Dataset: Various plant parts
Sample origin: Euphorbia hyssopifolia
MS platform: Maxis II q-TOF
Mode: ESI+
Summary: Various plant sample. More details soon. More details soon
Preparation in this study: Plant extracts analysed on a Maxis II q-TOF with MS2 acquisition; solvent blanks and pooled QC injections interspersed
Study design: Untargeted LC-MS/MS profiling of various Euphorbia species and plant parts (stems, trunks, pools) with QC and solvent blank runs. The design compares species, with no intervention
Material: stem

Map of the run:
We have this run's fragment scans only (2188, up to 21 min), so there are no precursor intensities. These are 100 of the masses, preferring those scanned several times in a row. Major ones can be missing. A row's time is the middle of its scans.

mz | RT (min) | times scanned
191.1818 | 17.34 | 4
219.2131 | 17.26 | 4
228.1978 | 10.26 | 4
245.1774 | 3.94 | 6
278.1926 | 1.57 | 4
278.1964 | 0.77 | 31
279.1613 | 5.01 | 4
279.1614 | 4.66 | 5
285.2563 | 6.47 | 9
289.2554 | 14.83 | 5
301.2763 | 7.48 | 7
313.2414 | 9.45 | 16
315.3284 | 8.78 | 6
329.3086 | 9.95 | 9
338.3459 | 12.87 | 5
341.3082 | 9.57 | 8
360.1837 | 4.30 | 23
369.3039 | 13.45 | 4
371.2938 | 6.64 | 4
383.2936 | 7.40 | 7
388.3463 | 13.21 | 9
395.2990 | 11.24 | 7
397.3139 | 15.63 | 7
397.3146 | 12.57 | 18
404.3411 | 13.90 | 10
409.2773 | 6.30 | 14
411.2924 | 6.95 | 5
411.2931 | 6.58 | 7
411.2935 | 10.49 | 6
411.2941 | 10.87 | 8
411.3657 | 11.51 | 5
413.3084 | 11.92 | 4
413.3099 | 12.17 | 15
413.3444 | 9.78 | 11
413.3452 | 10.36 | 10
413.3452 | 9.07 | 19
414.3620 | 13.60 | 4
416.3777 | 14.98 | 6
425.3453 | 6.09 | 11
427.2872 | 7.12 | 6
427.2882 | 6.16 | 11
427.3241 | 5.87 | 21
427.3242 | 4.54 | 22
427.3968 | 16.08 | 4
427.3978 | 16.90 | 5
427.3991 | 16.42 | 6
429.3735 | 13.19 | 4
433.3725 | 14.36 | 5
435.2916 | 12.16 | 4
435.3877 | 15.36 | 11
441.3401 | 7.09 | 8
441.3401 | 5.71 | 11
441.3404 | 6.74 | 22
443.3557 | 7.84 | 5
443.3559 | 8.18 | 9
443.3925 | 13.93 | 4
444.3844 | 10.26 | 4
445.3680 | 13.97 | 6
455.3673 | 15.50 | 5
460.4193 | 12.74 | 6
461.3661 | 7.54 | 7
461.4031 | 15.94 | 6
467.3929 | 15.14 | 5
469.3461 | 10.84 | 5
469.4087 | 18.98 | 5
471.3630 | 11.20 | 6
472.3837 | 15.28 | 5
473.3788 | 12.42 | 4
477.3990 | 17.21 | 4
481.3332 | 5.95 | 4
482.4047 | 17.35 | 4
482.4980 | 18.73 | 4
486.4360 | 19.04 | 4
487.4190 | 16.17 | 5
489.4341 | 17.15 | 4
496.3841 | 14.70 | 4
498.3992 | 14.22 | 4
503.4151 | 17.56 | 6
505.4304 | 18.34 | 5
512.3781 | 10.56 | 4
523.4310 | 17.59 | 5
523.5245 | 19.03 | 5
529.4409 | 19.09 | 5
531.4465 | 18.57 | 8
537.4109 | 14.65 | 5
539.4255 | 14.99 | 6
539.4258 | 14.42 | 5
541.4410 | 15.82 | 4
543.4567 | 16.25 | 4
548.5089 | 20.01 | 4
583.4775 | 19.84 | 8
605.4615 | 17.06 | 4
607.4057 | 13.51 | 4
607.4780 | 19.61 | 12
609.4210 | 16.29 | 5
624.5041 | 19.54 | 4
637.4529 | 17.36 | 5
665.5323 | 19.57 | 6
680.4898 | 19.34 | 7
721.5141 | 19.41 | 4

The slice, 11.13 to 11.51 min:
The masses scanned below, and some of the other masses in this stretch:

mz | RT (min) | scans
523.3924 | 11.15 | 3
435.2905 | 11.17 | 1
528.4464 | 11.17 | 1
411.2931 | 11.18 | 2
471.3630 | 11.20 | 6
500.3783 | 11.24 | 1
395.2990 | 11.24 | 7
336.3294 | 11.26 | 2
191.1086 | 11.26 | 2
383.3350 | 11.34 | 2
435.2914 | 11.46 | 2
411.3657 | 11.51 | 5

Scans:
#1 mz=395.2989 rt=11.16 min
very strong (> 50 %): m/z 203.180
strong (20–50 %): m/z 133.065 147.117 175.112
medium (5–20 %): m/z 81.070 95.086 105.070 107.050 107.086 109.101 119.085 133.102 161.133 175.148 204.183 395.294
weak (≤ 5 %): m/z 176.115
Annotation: Tentative composition C27H39O2+. Confidence 0.53.

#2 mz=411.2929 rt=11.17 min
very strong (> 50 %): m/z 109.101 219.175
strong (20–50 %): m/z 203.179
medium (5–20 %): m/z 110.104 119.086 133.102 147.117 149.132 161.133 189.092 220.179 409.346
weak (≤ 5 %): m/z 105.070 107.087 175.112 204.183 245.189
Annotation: Tentative composition C27H39O3+. Confidence 0.82.

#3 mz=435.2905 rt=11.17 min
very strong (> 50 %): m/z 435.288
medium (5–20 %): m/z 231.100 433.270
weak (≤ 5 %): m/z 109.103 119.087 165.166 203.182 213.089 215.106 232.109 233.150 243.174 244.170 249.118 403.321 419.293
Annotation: Likely formula C27H40O3 ([M+Na]+, ion C27H40NaO3+). Confidence 0.75.

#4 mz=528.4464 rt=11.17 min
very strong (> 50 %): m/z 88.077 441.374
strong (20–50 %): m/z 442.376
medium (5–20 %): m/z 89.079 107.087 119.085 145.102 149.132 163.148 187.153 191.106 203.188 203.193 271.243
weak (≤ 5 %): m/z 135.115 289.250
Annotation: Small ions: 107.087 C8H11+, 88.077 C4H10NO+. Candidate ion formulas, none certain: C34H58NO3+ 0.14.

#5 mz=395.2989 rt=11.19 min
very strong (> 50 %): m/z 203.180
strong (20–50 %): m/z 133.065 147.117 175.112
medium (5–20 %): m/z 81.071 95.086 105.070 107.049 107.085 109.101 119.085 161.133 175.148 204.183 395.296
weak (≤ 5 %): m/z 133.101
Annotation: Fragments: 203.180 C15H23+, 175.112 C12H15O+, 133.065 C9H9O+, 109.101 C8H13+. Tentative composition C27H39O2+. Confidence 0.53.

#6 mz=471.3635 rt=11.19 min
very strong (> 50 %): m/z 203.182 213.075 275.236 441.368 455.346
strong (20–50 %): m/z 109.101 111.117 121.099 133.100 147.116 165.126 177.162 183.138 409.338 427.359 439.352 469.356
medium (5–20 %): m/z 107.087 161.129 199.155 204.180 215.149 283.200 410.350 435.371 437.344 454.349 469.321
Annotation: Small ions: 111.117 C8H15+, 107.087 C8H11+.

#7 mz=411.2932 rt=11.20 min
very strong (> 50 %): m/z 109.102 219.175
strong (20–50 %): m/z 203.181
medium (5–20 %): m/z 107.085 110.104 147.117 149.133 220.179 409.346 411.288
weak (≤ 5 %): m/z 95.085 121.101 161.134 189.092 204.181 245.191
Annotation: Tentative composition C27H39O3+. Confidence 0.82.

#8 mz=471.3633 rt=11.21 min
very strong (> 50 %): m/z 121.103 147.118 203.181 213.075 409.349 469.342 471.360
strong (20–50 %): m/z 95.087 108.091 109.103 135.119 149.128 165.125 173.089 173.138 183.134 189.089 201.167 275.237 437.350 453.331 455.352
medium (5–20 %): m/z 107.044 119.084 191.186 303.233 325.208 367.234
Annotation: Small ions: 135.119 C10H15+, 109.103 C8H13+, 95.087 C7H11+.

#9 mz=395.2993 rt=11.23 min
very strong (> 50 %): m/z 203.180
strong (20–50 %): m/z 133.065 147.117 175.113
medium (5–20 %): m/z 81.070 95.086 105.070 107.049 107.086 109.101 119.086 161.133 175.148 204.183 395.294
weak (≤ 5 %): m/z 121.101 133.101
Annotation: Tentative composition C27H39O2+. Confidence 0.53.

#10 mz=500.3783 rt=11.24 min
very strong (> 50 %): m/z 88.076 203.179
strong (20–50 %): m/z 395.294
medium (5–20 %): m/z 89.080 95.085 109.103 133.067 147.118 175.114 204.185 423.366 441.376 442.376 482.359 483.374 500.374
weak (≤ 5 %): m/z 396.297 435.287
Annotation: Tentative composition C31H50NO4+. Confidence 0.65.

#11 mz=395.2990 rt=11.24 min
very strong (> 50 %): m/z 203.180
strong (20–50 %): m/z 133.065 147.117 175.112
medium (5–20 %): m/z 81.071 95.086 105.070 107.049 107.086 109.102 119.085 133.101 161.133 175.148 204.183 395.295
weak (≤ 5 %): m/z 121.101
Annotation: Tentative composition C27H39O2+. Confidence 0.53.

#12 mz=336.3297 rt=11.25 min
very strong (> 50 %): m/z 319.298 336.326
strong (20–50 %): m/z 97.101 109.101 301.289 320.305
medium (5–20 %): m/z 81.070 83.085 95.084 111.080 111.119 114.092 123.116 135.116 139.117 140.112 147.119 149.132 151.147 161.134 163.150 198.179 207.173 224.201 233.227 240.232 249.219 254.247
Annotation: Tentatively the lipid FA 22:2 amide (C22H41NO, [M+H]+). A better scan would help confirm this. Confidence 0.68.

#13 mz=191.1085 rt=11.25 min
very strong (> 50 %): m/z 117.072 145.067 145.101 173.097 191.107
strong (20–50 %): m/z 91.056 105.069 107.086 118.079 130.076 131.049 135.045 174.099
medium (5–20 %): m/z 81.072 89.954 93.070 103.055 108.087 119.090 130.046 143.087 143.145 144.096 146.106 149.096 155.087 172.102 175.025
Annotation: Mass differences fit H2O to 173.097, 2 H2O to 155.087, C2H6O to 145.067, C4H8 to 135.045. Peaks explained: 173.097 C12H13O+, 145.101 C11H13+, 117.072 C9H9+. Likely formula C12H14O2 ([M+H]+, ion C12H15O2+). Confidence 0.80.
Structure candidates for C12H14O2 [M+H]+, most likely first: 0.12 CCC=Cc1oc(O)c2c1CCC=C2; 0.88 other

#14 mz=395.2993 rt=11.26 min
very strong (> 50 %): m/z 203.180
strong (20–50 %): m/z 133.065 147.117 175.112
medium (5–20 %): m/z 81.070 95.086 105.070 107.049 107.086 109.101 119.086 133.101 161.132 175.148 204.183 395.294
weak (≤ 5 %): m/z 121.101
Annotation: Peaks explained: 203.180 C15H23+, 175.112 C12H15O+, 133.065 C9H9O+, 109.101 C8H13+. Tentative composition C27H39O2+. Confidence 0.53.

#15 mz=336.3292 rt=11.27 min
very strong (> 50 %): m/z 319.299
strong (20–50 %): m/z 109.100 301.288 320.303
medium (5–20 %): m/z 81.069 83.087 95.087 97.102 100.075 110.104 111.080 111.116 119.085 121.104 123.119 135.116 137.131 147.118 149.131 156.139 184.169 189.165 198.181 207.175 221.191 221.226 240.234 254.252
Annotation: Tentative composition C22H42NO+. Confidence 0.59.

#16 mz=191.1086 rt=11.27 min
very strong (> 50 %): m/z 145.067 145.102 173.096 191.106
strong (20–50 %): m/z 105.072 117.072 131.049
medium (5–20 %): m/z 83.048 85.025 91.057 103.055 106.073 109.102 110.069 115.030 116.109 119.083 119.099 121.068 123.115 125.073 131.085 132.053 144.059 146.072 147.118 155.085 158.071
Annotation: Mass differences fit CH2O2 to 145.102, C2H6O to 145.067. Likely formula C12H14O2 ([M+H]+, ion C12H15O2+). A better scan would help confirm this. Confidence 0.78.
Structure candidates for C12H14O2 [M+H]+, most likely first: 0.44 CCC=Cc1oc(O)c2c1CCC=C2; 0.56 other

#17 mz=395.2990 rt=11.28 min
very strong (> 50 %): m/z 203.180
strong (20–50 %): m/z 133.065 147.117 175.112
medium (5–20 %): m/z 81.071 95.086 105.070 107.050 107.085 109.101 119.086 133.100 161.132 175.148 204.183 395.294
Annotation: Tentative composition C27H39O2+. Confidence 0.53.

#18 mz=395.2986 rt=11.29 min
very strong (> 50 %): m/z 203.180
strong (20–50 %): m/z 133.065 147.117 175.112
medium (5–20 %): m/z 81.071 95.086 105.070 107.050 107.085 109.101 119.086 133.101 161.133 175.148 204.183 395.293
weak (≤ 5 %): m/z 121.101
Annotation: Tentative composition C27H39O2+. Confidence 0.53.

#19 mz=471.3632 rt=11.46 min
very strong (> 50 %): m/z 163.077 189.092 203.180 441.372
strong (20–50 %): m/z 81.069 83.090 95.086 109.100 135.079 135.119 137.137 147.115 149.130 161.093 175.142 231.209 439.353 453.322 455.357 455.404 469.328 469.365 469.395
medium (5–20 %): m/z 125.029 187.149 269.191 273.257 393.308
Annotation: Small ions: 135.119 C10H15+, 95.086 C7H11+.

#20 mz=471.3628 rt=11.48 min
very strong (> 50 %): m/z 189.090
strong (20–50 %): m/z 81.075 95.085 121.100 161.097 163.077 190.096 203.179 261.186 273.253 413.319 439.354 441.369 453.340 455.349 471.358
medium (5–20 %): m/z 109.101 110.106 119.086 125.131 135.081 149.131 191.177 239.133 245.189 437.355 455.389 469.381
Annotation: Small ions: 125.131 C9H17+.

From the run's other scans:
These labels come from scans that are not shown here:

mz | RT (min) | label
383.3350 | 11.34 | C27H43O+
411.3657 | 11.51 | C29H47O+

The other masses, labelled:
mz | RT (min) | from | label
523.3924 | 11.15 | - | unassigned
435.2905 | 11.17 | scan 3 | probably C27H40O3 [M+Na]+
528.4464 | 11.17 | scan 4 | unassigned
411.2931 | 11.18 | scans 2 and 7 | tentatively C27H39O3+
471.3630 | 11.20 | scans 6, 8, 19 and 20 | unassigned
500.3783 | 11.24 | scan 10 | tentatively C31H50NO4+
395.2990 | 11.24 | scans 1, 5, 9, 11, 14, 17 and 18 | tentatively C27H39O2+
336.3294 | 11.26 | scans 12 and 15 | tentatively FA 22:2 amide, C22H41NO [M+H]+, usually a lab contaminant
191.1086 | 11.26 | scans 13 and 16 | probably C12H14O2 [M+H]+
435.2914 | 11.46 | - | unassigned